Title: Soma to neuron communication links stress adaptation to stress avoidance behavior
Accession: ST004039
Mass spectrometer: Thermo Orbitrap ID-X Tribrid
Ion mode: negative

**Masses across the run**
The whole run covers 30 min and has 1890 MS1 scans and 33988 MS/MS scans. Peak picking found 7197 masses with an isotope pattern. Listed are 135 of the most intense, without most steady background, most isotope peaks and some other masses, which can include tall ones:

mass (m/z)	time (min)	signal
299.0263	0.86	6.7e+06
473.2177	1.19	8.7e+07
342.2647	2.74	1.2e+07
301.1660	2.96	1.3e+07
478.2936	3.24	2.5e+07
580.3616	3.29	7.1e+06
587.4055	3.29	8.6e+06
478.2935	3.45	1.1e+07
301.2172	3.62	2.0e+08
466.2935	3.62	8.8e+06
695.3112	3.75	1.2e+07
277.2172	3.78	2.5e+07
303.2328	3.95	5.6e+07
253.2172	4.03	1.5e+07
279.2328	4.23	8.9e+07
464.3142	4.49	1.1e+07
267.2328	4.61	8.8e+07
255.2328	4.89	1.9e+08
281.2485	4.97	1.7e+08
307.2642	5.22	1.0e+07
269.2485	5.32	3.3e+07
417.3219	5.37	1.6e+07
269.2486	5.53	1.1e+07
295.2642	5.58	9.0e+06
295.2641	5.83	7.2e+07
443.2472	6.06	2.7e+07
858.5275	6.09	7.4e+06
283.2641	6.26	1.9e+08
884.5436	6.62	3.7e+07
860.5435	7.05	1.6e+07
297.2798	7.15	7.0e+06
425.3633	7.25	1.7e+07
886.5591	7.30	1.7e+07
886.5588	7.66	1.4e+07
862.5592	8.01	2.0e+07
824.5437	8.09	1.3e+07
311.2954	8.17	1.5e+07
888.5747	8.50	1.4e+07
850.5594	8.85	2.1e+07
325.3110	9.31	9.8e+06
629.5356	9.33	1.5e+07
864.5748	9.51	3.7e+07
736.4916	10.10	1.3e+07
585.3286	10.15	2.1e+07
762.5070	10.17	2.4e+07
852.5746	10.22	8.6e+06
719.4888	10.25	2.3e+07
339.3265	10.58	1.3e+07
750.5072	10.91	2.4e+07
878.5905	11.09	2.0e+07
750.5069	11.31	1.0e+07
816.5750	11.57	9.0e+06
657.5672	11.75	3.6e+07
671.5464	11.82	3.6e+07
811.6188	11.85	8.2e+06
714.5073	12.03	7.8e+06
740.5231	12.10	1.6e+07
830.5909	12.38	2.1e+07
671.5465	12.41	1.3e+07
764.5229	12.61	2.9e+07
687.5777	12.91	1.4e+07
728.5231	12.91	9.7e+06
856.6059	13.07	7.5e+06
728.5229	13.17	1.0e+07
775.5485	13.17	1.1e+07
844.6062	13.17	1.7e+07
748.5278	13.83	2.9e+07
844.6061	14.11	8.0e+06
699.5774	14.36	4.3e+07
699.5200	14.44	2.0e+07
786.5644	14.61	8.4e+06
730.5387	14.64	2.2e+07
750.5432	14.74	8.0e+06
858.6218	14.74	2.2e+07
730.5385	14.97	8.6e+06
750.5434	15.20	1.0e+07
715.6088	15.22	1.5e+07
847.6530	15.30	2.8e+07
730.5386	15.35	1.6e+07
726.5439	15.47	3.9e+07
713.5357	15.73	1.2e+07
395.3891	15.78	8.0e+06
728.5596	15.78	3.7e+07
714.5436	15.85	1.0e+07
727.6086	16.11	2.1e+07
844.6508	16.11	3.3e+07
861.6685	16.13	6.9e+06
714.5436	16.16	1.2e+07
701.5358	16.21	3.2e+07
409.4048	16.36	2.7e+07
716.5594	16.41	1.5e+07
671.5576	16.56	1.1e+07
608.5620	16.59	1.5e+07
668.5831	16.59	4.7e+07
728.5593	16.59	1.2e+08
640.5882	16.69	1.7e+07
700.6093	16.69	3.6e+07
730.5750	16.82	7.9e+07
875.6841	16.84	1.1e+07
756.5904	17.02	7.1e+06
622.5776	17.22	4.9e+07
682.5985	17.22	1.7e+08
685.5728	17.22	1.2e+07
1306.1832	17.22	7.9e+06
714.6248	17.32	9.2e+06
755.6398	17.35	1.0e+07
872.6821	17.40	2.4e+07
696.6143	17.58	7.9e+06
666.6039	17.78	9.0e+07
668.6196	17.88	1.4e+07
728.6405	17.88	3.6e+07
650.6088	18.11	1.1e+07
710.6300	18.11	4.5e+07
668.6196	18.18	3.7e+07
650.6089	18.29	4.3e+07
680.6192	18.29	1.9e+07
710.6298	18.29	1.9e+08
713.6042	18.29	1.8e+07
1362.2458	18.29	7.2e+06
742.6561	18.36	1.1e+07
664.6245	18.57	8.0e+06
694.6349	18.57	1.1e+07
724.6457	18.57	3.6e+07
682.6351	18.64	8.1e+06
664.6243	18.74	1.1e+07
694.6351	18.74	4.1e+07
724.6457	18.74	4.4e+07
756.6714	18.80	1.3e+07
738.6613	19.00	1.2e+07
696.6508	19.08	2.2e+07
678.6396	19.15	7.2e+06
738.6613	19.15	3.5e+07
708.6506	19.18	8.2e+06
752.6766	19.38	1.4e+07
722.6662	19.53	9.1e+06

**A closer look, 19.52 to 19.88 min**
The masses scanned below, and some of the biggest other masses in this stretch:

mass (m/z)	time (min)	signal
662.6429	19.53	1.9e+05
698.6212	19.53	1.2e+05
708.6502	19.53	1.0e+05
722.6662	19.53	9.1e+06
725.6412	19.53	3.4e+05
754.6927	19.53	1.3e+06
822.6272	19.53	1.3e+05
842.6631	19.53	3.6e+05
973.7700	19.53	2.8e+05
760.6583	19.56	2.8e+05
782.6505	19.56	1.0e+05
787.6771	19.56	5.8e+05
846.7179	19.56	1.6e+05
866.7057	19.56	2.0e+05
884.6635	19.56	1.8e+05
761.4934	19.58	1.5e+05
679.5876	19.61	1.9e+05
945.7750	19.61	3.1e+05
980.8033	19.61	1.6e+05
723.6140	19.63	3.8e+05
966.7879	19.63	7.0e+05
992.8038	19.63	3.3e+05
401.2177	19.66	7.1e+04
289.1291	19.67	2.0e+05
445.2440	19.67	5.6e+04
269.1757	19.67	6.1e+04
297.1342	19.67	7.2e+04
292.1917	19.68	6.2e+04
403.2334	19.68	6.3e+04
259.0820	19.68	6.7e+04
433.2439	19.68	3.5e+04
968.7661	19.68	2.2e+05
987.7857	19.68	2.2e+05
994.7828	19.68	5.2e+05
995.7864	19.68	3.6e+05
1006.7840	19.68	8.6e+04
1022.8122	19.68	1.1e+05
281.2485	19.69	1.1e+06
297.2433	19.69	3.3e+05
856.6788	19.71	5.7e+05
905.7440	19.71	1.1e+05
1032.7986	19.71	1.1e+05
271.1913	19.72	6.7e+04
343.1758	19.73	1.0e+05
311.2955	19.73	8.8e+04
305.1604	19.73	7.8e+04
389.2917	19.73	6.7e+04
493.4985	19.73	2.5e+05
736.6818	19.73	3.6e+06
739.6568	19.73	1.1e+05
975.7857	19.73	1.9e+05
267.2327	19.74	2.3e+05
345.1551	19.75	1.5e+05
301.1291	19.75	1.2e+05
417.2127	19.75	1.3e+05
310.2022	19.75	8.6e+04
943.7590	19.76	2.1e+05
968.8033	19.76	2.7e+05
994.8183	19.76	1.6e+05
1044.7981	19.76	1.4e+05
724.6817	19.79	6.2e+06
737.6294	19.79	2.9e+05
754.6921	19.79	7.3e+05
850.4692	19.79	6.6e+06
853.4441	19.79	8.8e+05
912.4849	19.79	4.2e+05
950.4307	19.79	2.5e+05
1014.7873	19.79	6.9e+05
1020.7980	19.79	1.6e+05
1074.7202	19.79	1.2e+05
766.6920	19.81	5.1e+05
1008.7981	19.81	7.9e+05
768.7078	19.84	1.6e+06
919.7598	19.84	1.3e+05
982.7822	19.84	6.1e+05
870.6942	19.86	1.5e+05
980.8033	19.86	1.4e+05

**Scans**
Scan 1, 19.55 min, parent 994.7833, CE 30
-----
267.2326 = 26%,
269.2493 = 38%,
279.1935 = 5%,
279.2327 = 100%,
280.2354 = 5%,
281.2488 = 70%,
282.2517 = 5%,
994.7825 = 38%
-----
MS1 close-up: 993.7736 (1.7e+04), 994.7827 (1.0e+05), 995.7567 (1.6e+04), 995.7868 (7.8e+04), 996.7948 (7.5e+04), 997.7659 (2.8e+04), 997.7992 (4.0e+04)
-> The ion is C58H109NO9P-. Likely class: Glycerophospholipids.
Assigned peaks: m/z 267.2326 C17H31O2- | m/z 269.2493 C17H33O2- | m/z 279.2327 C18H31O2- | m/z 281.2488 C18H33O2- | m/z 994.7825 precursor

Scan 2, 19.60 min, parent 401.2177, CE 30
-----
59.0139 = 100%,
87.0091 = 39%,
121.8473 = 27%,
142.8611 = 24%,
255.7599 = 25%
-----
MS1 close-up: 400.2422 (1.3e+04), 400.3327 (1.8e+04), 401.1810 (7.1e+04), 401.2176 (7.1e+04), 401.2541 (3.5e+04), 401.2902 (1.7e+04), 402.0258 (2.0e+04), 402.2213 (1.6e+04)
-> The ion is C20H33O8-.
Assigned peaks: m/z 59.0139 C2H3O2- | m/z 87.0091 C3H3O3-

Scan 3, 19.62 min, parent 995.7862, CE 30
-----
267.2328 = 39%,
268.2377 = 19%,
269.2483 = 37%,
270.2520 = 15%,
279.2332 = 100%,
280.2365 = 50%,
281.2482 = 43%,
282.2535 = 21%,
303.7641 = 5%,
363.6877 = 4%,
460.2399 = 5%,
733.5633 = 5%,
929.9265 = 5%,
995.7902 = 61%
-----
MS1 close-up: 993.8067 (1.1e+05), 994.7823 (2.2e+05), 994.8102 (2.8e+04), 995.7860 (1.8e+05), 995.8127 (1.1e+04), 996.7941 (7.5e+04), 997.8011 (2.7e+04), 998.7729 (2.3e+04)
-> The ion is C58H109NO9P-. Likely class: Glycerophospholipids. What was isolated is the M+1 isotope of that ion.

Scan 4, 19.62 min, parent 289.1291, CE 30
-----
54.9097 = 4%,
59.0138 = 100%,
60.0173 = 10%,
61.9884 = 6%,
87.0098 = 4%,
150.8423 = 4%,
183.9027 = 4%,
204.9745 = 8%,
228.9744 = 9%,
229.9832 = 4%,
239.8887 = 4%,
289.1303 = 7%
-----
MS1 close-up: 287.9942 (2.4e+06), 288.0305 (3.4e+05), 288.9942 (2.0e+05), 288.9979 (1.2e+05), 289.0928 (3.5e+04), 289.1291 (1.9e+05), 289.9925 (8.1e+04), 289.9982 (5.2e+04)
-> The ion is C13H21O7-. Another ion of the same compound would help confirm this.
Assigned peaks: m/z 59.0138 C2H3O2- | m/z 289.1303 precursor

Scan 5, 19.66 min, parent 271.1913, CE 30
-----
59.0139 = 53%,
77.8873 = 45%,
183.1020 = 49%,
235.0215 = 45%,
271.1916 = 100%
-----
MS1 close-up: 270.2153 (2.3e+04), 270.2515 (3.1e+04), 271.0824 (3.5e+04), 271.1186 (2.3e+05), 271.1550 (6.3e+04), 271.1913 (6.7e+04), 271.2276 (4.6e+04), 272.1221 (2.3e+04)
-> The ion is C15H27O4-.
Assigned peaks: m/z 59.0139 C2H3O2- | m/z 183.1020 C10H15O3- loss of C5H12O | m/z 271.1916 precursor

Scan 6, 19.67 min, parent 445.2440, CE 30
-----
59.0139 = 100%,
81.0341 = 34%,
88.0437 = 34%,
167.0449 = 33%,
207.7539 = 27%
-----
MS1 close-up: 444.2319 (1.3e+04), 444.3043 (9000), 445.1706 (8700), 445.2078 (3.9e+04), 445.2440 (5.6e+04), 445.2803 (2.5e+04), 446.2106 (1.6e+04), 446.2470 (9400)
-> Ion formula probably C22H37O9-. This scan alone may not settle the call. The spectrum may be mixed.
Assigned peaks: m/z 59.0139 C2H3O2- | m/z 81.0341 C5H5O-

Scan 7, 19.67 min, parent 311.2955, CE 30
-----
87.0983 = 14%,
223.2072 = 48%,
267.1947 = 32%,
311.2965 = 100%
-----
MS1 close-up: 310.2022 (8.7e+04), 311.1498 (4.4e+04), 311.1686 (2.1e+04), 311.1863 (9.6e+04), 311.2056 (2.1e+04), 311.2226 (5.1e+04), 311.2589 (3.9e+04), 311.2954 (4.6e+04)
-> Likely formula C20H40O2 ([M-H]-, ion C20H39O2-). The spectrum may be mixed.
Assigned peaks: m/z 223.2072 C15H27O- loss of C5H12O | m/z 311.2965 precursor

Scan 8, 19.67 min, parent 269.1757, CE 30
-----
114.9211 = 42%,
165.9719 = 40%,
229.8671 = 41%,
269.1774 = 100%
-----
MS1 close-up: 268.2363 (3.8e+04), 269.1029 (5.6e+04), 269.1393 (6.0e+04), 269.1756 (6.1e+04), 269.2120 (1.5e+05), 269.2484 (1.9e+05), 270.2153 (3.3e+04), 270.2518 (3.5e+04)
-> The ion is C15H25O4-. This scan alone may not settle the call. The spectrum may be mixed.

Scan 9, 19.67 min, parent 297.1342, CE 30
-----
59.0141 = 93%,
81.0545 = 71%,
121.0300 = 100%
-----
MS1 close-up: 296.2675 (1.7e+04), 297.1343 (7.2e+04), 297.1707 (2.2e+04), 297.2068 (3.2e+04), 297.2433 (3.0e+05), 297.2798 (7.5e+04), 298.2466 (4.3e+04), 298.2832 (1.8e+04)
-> The ion is C15H21O6-.
Assigned peaks: m/z 59.0141 C2H3O2- | m/z 121.0300 C7H5O2- loss of C8H16O4

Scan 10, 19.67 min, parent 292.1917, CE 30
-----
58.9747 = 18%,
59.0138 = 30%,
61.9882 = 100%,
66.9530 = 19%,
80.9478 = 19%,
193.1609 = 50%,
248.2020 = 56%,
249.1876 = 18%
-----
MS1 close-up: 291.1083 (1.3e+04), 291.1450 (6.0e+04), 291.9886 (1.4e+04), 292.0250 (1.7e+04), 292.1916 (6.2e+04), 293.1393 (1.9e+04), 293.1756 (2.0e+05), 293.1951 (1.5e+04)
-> Ion formula probably C17H26NO3-. Another ion of the same compound would help confirm this.
Assigned peaks: m/z 59.0138 C2H3O2- | m/z 248.2020 C16H26NO- loss of CO2

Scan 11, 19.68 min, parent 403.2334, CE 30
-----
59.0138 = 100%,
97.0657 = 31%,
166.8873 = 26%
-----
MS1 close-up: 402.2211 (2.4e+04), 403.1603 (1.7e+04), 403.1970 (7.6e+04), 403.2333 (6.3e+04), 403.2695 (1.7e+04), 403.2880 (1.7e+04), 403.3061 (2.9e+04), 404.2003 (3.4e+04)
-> The ion is C20H35O8-.
Assigned peaks: m/z 59.0138 C2H3O2- | m/z 97.0657 C6H9O-

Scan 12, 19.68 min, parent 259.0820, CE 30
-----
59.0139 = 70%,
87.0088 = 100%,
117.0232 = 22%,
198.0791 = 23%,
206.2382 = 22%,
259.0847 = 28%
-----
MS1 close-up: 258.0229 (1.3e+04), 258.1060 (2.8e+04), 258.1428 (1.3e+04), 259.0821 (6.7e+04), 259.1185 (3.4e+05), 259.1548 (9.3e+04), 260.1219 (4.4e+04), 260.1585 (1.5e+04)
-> The ion is C11H15O7-.
Structure candidates for C11H16O7 [M-H]-, most likely first: CC(=O)C1(O)OC(C)C(O)(C(C)=O)C1(O)C(C)=O (0.09) | CC(=O)OC1C(C)OC(O)(C(C)=O)C1(O)C(C)=O (0.06) | none of these (0.85)
Assigned peaks: m/z 59.0139 C2H3O2- | m/z 87.0088 C3H3O3- loss of C8H12O4 | m/z 259.0847 precursor

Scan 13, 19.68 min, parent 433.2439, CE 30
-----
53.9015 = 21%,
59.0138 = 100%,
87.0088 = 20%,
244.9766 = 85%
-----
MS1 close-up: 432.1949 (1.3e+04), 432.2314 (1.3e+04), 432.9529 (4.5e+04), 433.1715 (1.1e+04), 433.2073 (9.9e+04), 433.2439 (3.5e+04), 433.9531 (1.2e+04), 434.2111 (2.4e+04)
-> Ion formula probably C21H37O9-. Another ion of the same compound would help confirm this. The spectrum may be mixed.
Assigned peaks: m/z 59.0138 C2H3O2- | m/z 87.0088 C3H3O3-

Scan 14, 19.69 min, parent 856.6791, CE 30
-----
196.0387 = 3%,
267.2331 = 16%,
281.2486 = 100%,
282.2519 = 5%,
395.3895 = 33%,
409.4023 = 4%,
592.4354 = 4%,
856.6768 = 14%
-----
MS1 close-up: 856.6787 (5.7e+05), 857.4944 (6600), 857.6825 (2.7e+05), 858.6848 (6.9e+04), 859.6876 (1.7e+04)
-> phosphatidylethanolamine; PE 18:1_26:0; C49H96NO8P; [M-H]-.
Assigned peaks: m/z 267.2331 C17H31O2- | m/z 281.2486 C18H33O2- | m/z 395.3895 C26H51O2- | m/z 856.6768 precursor

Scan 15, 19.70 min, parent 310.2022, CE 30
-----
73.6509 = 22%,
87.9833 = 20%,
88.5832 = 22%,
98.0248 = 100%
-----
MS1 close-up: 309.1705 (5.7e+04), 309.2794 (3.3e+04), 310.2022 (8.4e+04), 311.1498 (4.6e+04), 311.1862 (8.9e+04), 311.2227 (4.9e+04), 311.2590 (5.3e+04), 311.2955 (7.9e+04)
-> Likely formula C17H29NO4 ([M-H]-, ion C17H28NO4-). This scan alone may not settle the call.
Assigned peaks: m/z 98.0248 C4H4NO2-

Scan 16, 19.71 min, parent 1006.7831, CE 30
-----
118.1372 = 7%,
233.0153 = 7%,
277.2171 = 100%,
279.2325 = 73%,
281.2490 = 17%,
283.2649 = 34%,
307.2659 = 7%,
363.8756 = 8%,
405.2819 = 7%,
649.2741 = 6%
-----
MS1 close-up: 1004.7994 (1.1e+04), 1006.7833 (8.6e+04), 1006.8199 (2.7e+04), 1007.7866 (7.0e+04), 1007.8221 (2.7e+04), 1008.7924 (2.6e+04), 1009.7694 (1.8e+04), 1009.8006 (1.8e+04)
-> Likely formula C59H110NO9P ([M-H]-, ion C59H109NO9P-). Likely class: Glycerophospholipids.
Assigned peaks: m/z 277.2171 C18H29O2- | m/z 279.2325 C18H31O2- | m/z 281.2490 C18H33O2- | m/z 283.2649 C18H35O2-

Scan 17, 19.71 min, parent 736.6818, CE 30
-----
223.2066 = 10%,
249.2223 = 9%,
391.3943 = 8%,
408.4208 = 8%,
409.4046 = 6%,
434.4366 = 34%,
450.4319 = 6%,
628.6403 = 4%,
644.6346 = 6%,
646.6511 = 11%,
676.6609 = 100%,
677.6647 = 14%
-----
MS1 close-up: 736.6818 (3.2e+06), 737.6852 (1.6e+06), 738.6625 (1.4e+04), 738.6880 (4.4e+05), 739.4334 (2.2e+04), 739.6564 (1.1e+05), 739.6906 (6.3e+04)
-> Likely formula C44H87NO3 ([M+CH3COO]-, ion C46H90NO5-). Likely class: Sphingolipids.
Assigned peaks: m/z 223.2066 C15H27O- | m/z 249.2223 C17H29O- | m/z 391.3943 C27H51O- | m/z 408.4208 C27H54NO- | m/z 409.4046 C27H53O2- | m/z 434.4366 C29H56NO- | m/z 450.4319 C29H56NO2- | m/z 644.6346 C43H82NO2- loss of C3H8O3 | m/z 646.6511 C43H84NO2- loss of C3H6O3 | m/z 676.6609 C44H86NO3- loss of C2H4O2

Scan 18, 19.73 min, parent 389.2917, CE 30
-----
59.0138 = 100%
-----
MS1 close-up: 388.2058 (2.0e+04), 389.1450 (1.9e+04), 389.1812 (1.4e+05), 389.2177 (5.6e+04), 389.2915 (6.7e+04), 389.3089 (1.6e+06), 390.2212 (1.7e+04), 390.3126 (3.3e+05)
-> Candidate ion formulas, none certain: C22H37N4O2-, score 0.45. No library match. The spectrum may be mixed.

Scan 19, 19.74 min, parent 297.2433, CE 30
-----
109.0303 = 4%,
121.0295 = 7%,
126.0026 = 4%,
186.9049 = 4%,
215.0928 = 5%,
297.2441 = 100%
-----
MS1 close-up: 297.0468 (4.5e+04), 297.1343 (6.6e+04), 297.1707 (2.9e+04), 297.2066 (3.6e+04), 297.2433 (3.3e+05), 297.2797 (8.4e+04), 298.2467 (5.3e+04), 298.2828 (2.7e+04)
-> Ion formula probably C18H33O3-. This scan alone may not settle the call.

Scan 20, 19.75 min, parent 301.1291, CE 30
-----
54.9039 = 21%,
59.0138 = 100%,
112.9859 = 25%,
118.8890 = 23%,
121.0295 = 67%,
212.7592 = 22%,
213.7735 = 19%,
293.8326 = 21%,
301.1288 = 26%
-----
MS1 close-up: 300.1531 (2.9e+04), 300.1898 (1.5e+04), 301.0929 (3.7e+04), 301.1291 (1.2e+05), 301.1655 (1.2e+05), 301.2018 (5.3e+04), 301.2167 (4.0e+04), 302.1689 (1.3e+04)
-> Ion formula probably C14H21O7-. This scan alone may not settle the call. The spectrum may be mixed.
Assigned peaks: m/z 59.0138 C2H3O2- | m/z 121.0295 C7H5O2- loss of C7H16O5 | m/z 301.1288 precursor

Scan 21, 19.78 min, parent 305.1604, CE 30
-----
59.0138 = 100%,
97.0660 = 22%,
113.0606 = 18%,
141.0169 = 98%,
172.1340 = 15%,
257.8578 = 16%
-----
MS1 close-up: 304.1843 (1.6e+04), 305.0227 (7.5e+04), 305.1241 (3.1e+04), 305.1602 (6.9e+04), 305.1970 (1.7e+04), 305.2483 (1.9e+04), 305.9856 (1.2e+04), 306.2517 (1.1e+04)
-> Ion formula probably C14H25O7-. This scan alone may not settle the call. The spectrum may be mixed.
Assigned peaks: m/z 59.0138 C2H3O2- | m/z 97.0660 C6H9O- | m/z 113.0606 C6H9O2- loss of C8H16O5

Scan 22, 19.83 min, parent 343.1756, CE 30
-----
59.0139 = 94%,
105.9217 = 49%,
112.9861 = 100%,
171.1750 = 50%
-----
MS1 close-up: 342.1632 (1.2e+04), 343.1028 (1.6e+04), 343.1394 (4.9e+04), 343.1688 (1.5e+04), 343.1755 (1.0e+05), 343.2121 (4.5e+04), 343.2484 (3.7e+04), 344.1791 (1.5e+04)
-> Ion formula probably C17H27O7-. This scan alone may not settle the call. The spectrum may be mixed.

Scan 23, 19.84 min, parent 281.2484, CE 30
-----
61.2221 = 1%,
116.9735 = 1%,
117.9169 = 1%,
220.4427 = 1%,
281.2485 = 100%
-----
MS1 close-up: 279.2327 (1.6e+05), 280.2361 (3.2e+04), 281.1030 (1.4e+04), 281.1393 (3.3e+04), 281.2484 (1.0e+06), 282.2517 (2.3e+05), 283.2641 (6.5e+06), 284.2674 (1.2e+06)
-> The ion is C18H33O2-. Another ion of the same compound would help confirm this.

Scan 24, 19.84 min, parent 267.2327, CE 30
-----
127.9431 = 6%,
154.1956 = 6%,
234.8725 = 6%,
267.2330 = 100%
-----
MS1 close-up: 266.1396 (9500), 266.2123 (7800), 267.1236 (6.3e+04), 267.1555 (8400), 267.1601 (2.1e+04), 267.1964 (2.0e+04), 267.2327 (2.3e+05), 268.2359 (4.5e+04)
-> Ion formula probably C17H31O2-. Another ion of the same compound would help confirm this.

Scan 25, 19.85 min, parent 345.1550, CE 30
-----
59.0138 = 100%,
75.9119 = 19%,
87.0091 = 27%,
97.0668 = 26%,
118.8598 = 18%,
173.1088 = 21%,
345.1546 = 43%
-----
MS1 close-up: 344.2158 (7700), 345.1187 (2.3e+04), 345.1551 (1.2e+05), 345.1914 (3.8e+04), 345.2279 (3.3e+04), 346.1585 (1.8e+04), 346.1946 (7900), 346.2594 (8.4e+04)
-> The ion is C16H25O8-. This scan alone may not settle the call.
Assigned peaks: m/z 59.0138 C2H3O2- | m/z 87.0091 C3H3O3- | m/z 97.0668 C6H9O- | m/z 345.1546 precursor

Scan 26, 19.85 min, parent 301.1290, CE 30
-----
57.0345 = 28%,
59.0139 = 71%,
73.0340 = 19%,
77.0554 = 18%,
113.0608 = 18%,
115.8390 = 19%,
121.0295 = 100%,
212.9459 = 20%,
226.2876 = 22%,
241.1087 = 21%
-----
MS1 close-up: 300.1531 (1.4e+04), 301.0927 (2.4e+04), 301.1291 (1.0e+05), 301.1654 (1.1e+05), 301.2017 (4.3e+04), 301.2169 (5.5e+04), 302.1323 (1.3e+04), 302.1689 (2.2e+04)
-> Ion formula probably C14H21O7-. The spectrum may be mixed.
Assigned peaks: m/z 57.0345 C3H5O- | m/z 59.0139 C2H3O2- | m/z 113.0608 C6H9O2- loss of C8H12O5 | m/z 121.0295 C7H5O2- loss of C7H16O5 | m/z 241.1087 C12H17O5- loss of C2H4O2

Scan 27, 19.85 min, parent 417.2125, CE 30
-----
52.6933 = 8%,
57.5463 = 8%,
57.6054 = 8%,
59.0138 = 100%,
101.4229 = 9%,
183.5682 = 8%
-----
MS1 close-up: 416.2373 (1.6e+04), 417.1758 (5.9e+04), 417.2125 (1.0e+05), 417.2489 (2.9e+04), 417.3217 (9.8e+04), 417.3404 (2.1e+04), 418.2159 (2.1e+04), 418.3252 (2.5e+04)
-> Ion formula probably C20H33O9-. This scan alone may not settle the call. The spectrum may be mixed.
Assigned peaks: m/z 59.0138 C2H3O2-

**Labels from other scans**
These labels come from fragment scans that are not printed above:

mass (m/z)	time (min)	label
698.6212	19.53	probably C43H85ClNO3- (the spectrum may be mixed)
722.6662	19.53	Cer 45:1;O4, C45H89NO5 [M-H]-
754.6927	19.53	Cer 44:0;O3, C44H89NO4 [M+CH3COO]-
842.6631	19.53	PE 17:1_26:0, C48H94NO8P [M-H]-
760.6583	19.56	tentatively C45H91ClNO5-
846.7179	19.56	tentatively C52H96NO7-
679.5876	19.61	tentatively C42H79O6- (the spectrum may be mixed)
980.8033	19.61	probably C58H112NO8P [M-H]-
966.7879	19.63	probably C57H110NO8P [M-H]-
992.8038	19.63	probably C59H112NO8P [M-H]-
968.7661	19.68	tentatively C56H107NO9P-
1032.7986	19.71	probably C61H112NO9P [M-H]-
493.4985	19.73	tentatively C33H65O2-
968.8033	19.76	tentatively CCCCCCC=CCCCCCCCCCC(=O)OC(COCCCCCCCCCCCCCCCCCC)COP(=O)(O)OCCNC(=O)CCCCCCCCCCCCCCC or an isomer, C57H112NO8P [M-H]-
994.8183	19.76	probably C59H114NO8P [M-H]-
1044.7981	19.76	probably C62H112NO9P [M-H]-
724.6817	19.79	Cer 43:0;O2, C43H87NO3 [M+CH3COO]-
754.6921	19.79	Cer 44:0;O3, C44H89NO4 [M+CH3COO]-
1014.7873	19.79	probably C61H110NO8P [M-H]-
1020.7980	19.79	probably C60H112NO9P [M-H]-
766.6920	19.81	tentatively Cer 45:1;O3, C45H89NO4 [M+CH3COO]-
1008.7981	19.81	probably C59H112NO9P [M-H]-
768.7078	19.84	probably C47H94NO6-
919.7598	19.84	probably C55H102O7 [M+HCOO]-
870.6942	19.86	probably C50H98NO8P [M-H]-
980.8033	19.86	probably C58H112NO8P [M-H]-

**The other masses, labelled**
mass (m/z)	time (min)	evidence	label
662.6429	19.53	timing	probably [M-H]- of the molecule that gives 698.6212 (C43H85NO3)
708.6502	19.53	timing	probably [M+HCOO]- of the molecule that gives 698.6212 (C43H85NO3)
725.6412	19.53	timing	probably [M+NO3]- of the molecule that gives 698.6212 (C43H85NO3)
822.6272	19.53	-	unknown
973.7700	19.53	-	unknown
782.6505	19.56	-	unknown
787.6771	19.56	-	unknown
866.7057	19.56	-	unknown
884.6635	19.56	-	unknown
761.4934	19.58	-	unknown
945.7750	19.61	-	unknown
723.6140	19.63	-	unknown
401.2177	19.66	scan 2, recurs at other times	C20H33O8- (perhaps background, or a peak's tail)
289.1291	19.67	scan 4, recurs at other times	probably C13H21O7- (perhaps background, or a peak's tail)
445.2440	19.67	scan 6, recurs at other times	tentatively C22H37O9- (the spectrum may be mixed) (perhaps background, or a peak's tail)
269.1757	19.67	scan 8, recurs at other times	probably C15H25O4- (the spectrum may be mixed) (perhaps background, or a peak's tail)
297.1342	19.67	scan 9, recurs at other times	C15H21O6- (perhaps background, or a peak's tail)
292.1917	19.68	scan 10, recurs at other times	tentatively C17H26NO3- (perhaps background, or a peak's tail)
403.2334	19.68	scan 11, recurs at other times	C20H35O8- (perhaps background, or a peak's tail)
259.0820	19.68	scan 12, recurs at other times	C11H15O7- (perhaps background, or a peak's tail)
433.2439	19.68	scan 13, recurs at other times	tentatively C21H37O9- (the spectrum may be mixed) (perhaps background, or a peak's tail)
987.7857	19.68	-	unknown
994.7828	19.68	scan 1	C58H109NO9P-
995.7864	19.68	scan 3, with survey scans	probably an isotope peak of 994.7828
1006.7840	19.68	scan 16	probably C59H110NO9P [M-H]-
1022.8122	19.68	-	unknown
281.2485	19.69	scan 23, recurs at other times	probably C18H33O2- (perhaps background, or a peak's tail)
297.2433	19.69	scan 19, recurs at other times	tentatively C18H33O3- (perhaps background, or a peak's tail)
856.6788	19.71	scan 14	PE 18:1_26:0, C49H96NO8P [M-H]-
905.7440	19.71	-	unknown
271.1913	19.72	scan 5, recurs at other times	C15H27O4- (perhaps background, or a peak's tail)
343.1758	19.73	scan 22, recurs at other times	tentatively C17H27O7- (the spectrum may be mixed) (perhaps background, or a peak's tail)
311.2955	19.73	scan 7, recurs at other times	probably C20H40O2 [M-H]- (the spectrum may be mixed) (perhaps background, or a peak's tail)
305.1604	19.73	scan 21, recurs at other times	tentatively C14H25O7- (the spectrum may be mixed) (perhaps background, or a peak's tail)
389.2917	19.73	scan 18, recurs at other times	unknown (perhaps background, or a peak's tail)
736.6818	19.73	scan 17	probably C44H87NO3 [M+CH3COO]-
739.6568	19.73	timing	probably [M+NO3]- of the molecule that gives 736.6818 (C44H87NO3)
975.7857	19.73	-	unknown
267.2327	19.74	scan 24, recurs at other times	tentatively C17H31O2- (perhaps background, or a peak's tail)
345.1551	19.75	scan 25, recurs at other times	probably C16H25O8- (perhaps background, or a peak's tail)
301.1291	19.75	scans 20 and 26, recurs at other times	tentatively C14H21O7- (the spectrum may be mixed) (perhaps background, or a peak's tail)
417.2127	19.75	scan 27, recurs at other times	tentatively C20H33O9- (the spectrum may be mixed) (perhaps background, or a peak's tail)
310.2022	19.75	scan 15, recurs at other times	probably C17H29NO4 [M-H]- (perhaps background, or a peak's tail)
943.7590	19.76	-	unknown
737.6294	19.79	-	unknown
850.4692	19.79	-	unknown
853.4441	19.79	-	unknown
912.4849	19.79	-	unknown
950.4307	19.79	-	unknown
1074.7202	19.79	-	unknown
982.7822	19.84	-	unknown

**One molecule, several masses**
- At 19.53 min, 4 masses probably come from one molecule, C43H85NO3: 698.6212 [M+Cl]-, 662.6429 [M-H]-, 708.6502 [M+HCOO]- and 725.6412 [M+NO3]-.
- At 19.73 min, 2 masses probably come from one molecule, C44H87NO3: 736.6818 [M+CH3COO]- and 739.6568 [M+NO3]-.